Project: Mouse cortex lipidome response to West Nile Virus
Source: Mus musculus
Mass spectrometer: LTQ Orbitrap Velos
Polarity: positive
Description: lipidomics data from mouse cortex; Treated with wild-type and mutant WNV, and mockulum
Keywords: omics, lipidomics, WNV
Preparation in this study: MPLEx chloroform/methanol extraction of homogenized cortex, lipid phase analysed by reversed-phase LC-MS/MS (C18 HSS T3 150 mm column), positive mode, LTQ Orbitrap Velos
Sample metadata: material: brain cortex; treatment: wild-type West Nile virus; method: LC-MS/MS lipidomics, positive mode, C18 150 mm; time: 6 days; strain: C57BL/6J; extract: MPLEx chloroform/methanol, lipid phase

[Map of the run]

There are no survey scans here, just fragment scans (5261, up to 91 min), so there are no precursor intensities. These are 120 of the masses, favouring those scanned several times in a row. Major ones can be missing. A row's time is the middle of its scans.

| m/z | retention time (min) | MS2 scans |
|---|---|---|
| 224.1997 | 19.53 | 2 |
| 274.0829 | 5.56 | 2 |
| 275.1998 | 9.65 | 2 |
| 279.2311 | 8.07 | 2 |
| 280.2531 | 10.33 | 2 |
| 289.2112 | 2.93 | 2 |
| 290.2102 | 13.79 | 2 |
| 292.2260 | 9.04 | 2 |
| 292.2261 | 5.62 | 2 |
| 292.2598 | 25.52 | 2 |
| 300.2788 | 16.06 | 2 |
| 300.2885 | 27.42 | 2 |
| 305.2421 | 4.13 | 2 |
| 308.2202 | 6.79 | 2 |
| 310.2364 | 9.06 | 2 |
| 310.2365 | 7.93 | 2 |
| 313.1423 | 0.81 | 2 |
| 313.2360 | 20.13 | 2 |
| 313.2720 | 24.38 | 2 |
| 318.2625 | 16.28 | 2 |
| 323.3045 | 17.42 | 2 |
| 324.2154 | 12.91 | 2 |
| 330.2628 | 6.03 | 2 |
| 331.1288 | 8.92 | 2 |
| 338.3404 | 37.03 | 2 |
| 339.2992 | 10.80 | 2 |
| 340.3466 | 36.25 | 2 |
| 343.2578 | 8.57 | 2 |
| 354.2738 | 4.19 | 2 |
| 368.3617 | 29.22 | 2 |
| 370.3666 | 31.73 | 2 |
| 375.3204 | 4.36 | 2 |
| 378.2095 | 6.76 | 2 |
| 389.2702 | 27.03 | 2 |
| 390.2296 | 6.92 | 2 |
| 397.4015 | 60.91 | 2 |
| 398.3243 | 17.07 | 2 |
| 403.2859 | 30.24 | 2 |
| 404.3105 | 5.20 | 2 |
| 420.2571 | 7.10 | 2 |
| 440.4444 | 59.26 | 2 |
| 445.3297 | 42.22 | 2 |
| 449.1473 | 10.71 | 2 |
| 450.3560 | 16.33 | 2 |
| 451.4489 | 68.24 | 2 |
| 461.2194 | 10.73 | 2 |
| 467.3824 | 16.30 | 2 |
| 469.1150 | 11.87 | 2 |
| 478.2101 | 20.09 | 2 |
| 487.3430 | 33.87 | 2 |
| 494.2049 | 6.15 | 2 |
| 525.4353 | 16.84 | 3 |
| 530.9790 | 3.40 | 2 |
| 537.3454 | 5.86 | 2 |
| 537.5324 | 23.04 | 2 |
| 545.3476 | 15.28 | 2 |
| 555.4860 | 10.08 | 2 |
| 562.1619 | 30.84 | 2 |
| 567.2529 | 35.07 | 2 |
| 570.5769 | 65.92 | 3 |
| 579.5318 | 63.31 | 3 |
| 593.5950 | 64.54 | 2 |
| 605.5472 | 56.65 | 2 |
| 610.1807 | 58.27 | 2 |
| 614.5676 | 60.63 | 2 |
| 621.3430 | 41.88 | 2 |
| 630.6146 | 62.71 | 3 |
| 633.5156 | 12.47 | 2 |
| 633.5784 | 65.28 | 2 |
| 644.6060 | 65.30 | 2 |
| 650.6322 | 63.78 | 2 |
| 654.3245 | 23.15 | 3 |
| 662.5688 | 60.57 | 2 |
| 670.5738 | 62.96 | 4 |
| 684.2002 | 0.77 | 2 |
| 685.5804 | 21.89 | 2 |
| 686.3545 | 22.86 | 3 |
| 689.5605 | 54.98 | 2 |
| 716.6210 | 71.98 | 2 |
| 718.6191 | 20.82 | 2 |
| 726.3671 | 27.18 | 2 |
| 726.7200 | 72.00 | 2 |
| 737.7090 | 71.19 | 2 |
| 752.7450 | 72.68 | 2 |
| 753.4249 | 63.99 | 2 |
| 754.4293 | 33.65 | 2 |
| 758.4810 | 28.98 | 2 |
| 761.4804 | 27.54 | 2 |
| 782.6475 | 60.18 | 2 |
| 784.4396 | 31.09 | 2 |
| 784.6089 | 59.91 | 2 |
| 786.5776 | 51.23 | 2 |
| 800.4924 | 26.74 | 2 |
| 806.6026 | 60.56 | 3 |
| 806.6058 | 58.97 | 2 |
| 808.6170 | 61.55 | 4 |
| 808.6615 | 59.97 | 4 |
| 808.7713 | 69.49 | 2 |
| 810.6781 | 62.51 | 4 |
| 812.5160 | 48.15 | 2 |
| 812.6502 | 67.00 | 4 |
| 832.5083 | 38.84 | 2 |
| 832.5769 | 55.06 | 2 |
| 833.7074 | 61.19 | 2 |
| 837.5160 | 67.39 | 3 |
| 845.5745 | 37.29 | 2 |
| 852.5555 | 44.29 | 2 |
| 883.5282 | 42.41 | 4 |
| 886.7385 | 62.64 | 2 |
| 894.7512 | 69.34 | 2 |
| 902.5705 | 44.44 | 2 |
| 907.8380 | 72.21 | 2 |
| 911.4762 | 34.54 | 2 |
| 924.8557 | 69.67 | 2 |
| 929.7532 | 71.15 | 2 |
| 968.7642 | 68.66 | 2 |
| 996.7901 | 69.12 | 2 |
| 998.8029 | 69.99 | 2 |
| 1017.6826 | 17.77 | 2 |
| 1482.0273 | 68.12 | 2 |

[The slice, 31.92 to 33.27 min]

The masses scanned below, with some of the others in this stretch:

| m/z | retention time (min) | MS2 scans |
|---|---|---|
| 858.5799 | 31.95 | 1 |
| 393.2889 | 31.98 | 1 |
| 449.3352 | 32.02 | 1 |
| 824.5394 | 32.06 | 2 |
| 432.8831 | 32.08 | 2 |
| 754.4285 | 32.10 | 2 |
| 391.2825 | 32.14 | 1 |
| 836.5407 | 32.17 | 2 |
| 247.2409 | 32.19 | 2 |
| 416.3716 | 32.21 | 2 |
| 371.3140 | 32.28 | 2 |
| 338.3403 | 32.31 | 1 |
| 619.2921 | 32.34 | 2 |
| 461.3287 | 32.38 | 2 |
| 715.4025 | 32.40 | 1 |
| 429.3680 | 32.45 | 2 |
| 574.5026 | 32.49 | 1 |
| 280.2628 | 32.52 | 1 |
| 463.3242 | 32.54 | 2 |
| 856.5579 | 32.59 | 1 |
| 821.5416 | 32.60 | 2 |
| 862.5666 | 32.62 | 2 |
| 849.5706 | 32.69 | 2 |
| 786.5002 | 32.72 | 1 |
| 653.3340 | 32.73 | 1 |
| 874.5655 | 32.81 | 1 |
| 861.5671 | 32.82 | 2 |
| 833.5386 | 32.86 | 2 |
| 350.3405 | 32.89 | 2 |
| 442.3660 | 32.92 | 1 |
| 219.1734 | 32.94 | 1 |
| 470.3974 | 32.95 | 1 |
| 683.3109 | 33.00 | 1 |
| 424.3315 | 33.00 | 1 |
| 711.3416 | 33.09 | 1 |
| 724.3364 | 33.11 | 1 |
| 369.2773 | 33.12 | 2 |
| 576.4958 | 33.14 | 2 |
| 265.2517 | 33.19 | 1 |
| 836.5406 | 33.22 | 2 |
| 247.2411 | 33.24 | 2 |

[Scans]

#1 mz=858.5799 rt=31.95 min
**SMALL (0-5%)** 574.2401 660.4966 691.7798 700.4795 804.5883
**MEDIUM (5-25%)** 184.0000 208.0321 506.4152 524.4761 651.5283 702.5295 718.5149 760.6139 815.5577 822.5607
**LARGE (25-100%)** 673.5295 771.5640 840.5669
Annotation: Ion formula probably C46H85NO11P+. This scan alone may not settle the call. Confidence 0.79.
Peak assignments:
184.0000 = C3H7NO6P+
673.5295 = C42H74O4P+ (loss of C4H11NO7)
822.5607 = C46H81NO9P+ (loss of 2 H2O)

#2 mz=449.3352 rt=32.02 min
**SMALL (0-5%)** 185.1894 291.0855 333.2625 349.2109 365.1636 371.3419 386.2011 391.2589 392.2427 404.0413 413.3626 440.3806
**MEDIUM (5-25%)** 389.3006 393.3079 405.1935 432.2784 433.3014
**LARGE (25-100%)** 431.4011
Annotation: Ion formula probably C26H45N2O4+. This scan alone may not settle the call. Some main peaks are unassigned, so the spectrum may be mixed.

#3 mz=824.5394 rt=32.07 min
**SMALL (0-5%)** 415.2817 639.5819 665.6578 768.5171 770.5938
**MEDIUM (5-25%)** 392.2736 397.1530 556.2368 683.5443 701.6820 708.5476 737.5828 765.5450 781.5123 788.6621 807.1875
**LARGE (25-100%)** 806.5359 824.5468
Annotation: The ion is C45H79NO10P+. This scan alone may not settle the call.

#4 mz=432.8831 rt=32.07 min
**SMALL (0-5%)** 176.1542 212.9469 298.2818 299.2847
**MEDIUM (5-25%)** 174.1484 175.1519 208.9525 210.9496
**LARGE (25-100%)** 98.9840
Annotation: Likely inorganic or metal-containing ion. Confidence 0.80.

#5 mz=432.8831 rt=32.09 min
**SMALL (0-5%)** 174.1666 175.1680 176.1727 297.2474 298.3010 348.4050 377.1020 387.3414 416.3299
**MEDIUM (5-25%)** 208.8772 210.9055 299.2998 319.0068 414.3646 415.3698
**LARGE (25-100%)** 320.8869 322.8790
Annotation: Likely inorganic or metal-containing ion. This scan alone may not settle the call. Confidence 0.78.

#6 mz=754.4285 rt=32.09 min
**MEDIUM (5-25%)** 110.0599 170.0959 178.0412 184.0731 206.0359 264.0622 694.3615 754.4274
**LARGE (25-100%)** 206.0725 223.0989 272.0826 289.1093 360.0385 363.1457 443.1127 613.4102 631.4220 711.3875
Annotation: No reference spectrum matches. Formula: undetermined. Neutral losses: C2H8NO4P to 613.4102. Low-mass fragments fit 170.0959 C12H12N+, 110.0599 C6H8NO+.

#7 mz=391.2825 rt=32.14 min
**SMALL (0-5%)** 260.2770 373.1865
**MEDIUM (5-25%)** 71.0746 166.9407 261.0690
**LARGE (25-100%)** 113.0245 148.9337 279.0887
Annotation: Ion formula probably C24H39O4+. This scan alone may not settle the call. Some main peaks are unassigned, so the spectrum may be mixed.

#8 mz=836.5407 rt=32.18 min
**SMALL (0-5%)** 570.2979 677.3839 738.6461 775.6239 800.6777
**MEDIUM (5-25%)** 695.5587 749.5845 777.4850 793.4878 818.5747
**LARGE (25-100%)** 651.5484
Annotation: A weak lead: PS 40:6, C46H78NO10P, [M+H]+. This scan alone may not settle the call. Confidence 0.67.
Peak assignments:
651.5484 = C40H76O4P+ (loss of C6H3NO6)
695.5587 = C45H75O5+ (loss of CH4NO5P)
793.4878 = C43H72NO10P+•

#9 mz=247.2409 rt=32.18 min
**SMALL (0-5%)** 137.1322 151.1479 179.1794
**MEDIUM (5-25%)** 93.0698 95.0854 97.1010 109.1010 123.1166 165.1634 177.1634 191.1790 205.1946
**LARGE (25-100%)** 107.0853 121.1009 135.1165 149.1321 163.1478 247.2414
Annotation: The ion is C18H31+. Confidence 1.00.
Peak assignments:
93.0698 = C7H9+ (loss of C11H22)
95.0854 = C7H11+ (loss of C11H20)
97.1010 = C7H13+ (loss of C11H18)
107.0853 = C8H11+ (loss of C10H20)
109.1010 = C8H13+ (loss of C10H18)
121.1009 = C9H13+ (loss of C9H18)
123.1166 = C9H15+ (loss of C9H16)
135.1165 = C10H15+ (loss of C8H16)
137.1322 = C10H17+ (loss of C8H14)
149.1321 = C11H17+ (loss of C7H14)
151.1479 = C11H19+ (loss of C7H12)
163.1478 = C12H19+ (loss of C6H12)
165.1634 = C12H21+ (loss of C6H10)
177.1634 = C13H21+ (loss of C5H10)
191.1790 = C14H23+ (loss of C4H8)
205.1946 = C15H25+ (loss of C3H6)
247.2414 = precursor

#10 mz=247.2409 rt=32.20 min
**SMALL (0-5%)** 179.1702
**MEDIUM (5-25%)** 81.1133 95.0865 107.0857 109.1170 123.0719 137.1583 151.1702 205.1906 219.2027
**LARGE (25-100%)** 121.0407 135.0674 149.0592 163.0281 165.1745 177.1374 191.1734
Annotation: The ion is C18H31+. This scan alone may not settle the call. Some main peaks are unassigned, so the spectrum may be mixed.

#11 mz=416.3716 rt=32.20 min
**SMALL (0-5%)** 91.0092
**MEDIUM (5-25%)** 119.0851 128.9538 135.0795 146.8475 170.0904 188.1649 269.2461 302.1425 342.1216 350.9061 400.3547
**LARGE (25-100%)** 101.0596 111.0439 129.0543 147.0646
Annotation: The ion is C24H50NO4+. Confidence 0.93. Likely class: Fatty Acyls.
Peak assignments:
101.0596 = C5H9O2+
111.0439 = C6H7O2+
119.0851 = C9H11+
129.0543 = C6H9O3+
135.0795 = C9H11O+
147.0646 = C6H11O4+
188.1649 = C10H22NO2+
269.2461 = C17H33O2+ (loss of C7H17NO2)

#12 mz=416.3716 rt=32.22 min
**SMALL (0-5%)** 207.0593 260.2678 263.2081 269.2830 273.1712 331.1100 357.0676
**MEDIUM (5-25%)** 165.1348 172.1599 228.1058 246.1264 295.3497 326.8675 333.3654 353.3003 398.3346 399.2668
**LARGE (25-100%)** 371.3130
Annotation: Ion formula probably C24H50NO4+. Confidence 0.75.
Chance of each structure for C24H46O4 [M+NH4]+:
Dilauroyl peroxide, CCCCCCCCCCCC(=O)OOC(=O)CCCCCCCCCCC: 21%
Diethyl Icosanedioate, CCOC(=O)CCCCCCCCCCCCCCCCCCC(=O)OCC: 4%
other: 75%
Peak assignments:
371.3130 = C22H43O4+ (loss of C2H7N)

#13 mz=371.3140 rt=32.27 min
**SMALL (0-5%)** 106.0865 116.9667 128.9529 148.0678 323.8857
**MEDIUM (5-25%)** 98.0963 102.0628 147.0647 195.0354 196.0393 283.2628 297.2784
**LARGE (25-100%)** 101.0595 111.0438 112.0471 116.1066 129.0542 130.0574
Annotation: [M+H]+ of C22H42O4; best candidate, uncertain: Di(2-ethylhexyl) adipate, CCCCC(CC)COC(=O)CCCCC(=O)OCC(CC)CCCC. Confidence 0.70. Likely class: Fatty Acyls.
Chance of each structure for C22H42O4 [M+H]+:
Di(2-ethylhexyl) adipate, CCCCC(CC)COC(=O)CCCCC(=O)OCC(CC)CCCC: 70%
Dioctyl adipate, CCCCCCCCOC(=O)CCCCC(=O)OCCCCCCCC: 8%
other: 22%
Peak assignments:
101.0595 = C5H9O2+
111.0438 = C6H7O2+
129.0542 = C6H9O3+
147.0647 = C6H11O4+
283.2628 = C18H35O2+ (loss of C4H8O2)
297.2784 = C19H37O2+ (loss of C3H6O2)

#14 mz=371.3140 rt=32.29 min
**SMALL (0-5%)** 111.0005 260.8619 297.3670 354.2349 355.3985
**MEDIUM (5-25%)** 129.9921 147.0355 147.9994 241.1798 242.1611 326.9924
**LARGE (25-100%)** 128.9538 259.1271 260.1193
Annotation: The ion is C22H43O4+. This scan alone may not settle the call. Some main peaks are unassigned, so the spectrum may be mixed.

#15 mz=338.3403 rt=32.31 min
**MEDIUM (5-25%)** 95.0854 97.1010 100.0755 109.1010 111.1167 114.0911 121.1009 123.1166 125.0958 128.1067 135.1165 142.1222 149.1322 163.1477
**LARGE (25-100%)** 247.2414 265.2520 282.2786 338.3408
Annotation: Likely formula C22H43NO ([M+H]+, ion C22H44NO+). Confidence 0.95.
Chance of each structure for C22H43NO [M+H]+:
N-tert-butyloctadec-9-enamide, CCCCCCCCC=CCCCCCCCC(=O)NC(C)(C)C: 12%
other: 88%
Peak assignments:
95.0854 = C7H11+
97.1010 = C7H13+
100.0755 = C5H10NO+
109.1010 = C8H13+
111.1167 = C8H15+
114.0911 = C6H12NO+
121.1009 = C9H13+
123.1166 = C9H15+
125.0958 = C8H13O+
128.1067 = C7H14NO+
135.1165 = C10H15+
142.1222 = C8H16NO+ (loss of C14H28)
149.1322 = C11H17+
163.1477 = C12H19+
265.2520 = C18H33O+ (loss of C4H11N)
282.2786 = C18H36NO+ (loss of C4H8)
338.3408 = precursor

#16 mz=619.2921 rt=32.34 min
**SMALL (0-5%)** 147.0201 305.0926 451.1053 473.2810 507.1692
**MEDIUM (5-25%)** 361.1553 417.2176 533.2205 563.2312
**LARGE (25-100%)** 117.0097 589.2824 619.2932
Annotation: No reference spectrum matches. Formula candidates: C33H49O7P2+ 0.18. Neutral losses: CH2O to 589.2824, C4H8 to 563.2312.

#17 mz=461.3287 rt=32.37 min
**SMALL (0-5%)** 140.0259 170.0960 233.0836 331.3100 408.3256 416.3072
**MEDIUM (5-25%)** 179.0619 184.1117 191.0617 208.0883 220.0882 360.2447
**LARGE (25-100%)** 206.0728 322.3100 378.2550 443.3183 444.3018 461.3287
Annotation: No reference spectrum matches. Formula candidates: C28H46ClN2O+ 0.10. Neutral losses: NH3 to 444.3018, H2O to 443.3183.

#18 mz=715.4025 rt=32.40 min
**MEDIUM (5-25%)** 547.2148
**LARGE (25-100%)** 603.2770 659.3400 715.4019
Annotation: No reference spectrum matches. Formula candidates: C40H59O11+ 0.59. Top candidate: [M+H]+ of C40H58O11. Assuming C40H59O11+: fragment formulas: 659.3400 C36H51O11+, 603.2770 C32H43O11+, 547.2148 C28H35O11+. Neutral losses: C4H8 to 659.3400.

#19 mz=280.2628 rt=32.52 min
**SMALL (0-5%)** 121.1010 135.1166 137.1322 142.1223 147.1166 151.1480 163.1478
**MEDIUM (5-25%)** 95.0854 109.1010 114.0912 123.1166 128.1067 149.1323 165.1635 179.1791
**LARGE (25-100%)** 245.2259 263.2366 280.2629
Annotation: The ion is C18H34NO+. Confidence 1.00. Likely class: Fatty Acyls.
Peak assignments:
95.0854 = C7H11+ (loss of C11H23NO)
109.1010 = C8H13+ (loss of C10H21NO)
114.0912 = C6H12NO+ (loss of C12H22)
121.1010 = C9H13+ (loss of C9H21NO)
123.1166 = C9H15+ (loss of C9H19NO)
128.1067 = C7H14NO+ (loss of C11H20)
135.1166 = C10H15+ (loss of C8H19NO)
137.1322 = C10H17+ (loss of C8H17NO)
142.1223 = C8H16NO+ (loss of C10H18)
147.1166 = C11H15+
149.1323 = C11H17+ (loss of C7H17NO)
151.1480 = C11H19+ (loss of C7H15NO)
163.1478 = C12H19+ (loss of C6H15NO)
165.1635 = C12H21+ (loss of C6H13NO)
179.1791 = C13H23+ (loss of C5H11NO)
245.2259 = C18H29+ (loss of H2O + NH3)
263.2366 = C18H31O+ (loss of NH3)
280.2629 = precursor

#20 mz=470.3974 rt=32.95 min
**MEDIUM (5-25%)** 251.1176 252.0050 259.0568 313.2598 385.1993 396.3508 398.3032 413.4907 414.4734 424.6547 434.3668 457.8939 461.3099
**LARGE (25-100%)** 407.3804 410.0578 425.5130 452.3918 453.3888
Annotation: Ion formula probably C31H52NO2+. Some main peaks are unassigned, so the spectrum may be mixed.

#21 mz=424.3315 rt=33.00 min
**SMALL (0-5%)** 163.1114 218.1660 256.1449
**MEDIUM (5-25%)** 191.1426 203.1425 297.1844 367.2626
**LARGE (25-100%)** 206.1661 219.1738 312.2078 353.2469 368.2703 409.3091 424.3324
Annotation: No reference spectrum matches. Formula candidates: C25H47NO2P+ 0.15; C27H42N3O+ 0.15. Neutral losses: C4H8 to 368.2703.

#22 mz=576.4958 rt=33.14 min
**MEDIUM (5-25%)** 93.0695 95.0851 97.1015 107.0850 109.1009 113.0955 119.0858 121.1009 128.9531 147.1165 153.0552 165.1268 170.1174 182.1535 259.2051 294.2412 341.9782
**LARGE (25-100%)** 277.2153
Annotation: The ion is C36H66NO4+. Confidence 0.92.
Peak assignments:
93.0695 = C7H9+
95.0851 = C7H11+
97.1015 = C7H13+
107.0850 = C8H11+
109.1009 = C8H13+
113.0955 = C7H13O+
119.0858 = C9H11+
121.1009 = C9H13+
147.1165 = C11H15+
153.0552 = C8H9O3+
165.1268 = C11H17O+
170.1174 = C9H16NO2+
182.1535 = C11H20NO+
259.2051 = C18H27O+
277.2153 = C18H29O2+
294.2412 = C18H32NO2+

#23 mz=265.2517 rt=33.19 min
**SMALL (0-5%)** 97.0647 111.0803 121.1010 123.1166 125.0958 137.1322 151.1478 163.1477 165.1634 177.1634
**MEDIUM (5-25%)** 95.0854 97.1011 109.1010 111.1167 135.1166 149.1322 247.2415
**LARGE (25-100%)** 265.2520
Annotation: The ion is C18H33O+. Confidence 1.00.
Peak assignments:
95.0854 = C7H11+ (loss of C11H22O)
97.0647 = C6H9O+ (loss of C12H24)
97.1011 = C7H13+ (loss of C11H20O)
109.1010 = C8H13+ (loss of C10H20O)
111.0803 = C7H11O+ (loss of C11H22)
111.1167 = C8H15+ (loss of C10H18O)
121.1010 = C9H13+ (loss of C9H20O)
123.1166 = C9H15+ (loss of C9H18O)
125.0958 = C8H13O+ (loss of C10H20)
135.1166 = C10H15+ (loss of C8H18O)
137.1322 = C10H17+ (loss of C8H16O)
149.1322 = C11H17+ (loss of C7H16O)
151.1478 = C11H19+ (loss of C7H14O)
163.1477 = C12H19+ (loss of C6H14O)
165.1634 = C12H21+ (loss of C6H12O)
177.1634 = C13H21+ (loss of C5H12O)
247.2415 = C18H31+ (loss of H2O)
265.2520 = precursor

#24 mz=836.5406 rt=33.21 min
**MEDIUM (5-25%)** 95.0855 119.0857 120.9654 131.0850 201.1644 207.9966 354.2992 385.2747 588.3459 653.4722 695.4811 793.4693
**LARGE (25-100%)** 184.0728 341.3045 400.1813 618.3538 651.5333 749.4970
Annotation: Lipid: PS 40:6 (C46H78NO10P, [M+H]+). Only the total of carbons and double bonds is known.
Peak assignments:
95.0855 = C7H11+
119.0857 = C9H11+
131.0850 = C10H11+
201.1644 = C15H21+
341.3045 = C21H41O3+
354.2992 = C21H40NO3+
385.2747 = C25H37O3+
588.3459 = C33H51NO6P+
618.3538 = C34H53NO7P+
653.4722 = C34H70O9P+ (loss of C12H9NO)

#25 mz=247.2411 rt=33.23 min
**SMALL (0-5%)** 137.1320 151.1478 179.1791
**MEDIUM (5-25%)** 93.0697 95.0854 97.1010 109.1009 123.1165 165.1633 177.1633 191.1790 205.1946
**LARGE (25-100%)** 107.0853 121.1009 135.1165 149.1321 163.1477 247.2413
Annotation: The ion is C18H31+. Confidence 1.00.
Peak assignments:
93.0697 = C7H9+ (loss of C11H22)
95.0854 = C7H11+ (loss of C11H20)
97.1010 = C7H13+ (loss of C11H18)
107.0853 = C8H11+ (loss of C10H20)
109.1009 = C8H13+ (loss of C10H18)
121.1009 = C9H13+ (loss of C9H18)
123.1165 = C9H15+ (loss of C9H16)
135.1165 = C10H15+ (loss of C8H16)
137.1320 = C10H17+ (loss of C8H14)
149.1321 = C11H17+ (loss of C7H14)
151.1478 = C11H19+ (loss of C7H12)
163.1477 = C12H19+ (loss of C6H12)
165.1633 = C12H21+ (loss of C6H10)
177.1633 = C13H21+ (loss of C5H10)
179.1791 = C13H23+ (loss of C5H8)
191.1790 = C14H23+ (loss of C4H8)
205.1946 = C15H25+ (loss of C3H6)
247.2413 = precursor

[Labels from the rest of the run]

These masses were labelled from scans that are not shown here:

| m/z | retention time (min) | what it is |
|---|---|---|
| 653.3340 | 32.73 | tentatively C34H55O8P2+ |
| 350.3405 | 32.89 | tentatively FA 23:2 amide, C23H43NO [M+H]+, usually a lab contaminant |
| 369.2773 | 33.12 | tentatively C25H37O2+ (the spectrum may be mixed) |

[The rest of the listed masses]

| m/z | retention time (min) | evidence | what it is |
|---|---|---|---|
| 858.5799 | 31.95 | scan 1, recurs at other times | tentatively C46H85NO11P+ (perhaps background, or a peak's tail) |
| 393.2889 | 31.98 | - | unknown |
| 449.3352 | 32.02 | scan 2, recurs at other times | tentatively C26H45N2O4+ (the spectrum may be mixed) (perhaps background, or a peak's tail) |
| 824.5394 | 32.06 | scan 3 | probably C45H79NO10P+ |
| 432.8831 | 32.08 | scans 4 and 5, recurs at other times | probably an inorganic or metal-containing ion (perhaps background, or a peak's tail) |
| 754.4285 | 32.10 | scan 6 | unknown |
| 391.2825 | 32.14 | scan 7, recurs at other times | tentatively C24H39O4+ (the spectrum may be mixed) (perhaps background, or a peak's tail) |
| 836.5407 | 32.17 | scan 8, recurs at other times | tentatively PS 40:6, C46H78NO10P [M+H]+ (perhaps background, or a peak's tail) |
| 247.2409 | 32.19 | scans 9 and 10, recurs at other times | C18H31+ (perhaps background, or a peak's tail) |
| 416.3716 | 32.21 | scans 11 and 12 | C24H50NO4+ |
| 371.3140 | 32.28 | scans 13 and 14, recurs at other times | tentatively Di(2-ethylhexyl) adipate, C22H42O4 [M+H]+, usually a lab contaminant (perhaps background, or a peak's tail) |
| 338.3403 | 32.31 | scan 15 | probably C22H43NO [M+H]+ |
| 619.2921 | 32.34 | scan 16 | unknown |
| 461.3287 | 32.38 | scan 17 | unknown |
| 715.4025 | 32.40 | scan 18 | unknown |
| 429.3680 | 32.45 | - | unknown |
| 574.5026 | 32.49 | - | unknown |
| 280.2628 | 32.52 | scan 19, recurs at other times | C18H34NO+ (perhaps background, or a peak's tail) |
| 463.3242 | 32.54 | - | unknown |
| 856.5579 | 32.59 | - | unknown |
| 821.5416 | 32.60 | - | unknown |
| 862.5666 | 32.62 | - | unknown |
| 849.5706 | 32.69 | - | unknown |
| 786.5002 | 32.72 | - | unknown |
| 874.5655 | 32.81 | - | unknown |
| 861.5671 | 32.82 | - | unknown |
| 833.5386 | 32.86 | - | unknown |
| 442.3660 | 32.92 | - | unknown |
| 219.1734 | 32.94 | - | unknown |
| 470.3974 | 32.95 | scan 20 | tentatively C31H52NO2+ (the spectrum may be mixed) |
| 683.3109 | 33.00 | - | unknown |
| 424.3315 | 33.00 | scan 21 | unknown |
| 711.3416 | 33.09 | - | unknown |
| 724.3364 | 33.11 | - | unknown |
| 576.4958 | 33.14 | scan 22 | C36H66NO4+ |
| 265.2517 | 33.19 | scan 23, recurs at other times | C18H33O+ (perhaps background, or a peak's tail) |
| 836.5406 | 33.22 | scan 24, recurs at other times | PS 40:6, C46H78NO10P [M+H]+ (perhaps background, or a peak's tail) |
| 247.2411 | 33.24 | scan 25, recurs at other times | C18H31+ (perhaps background, or a peak's tail) |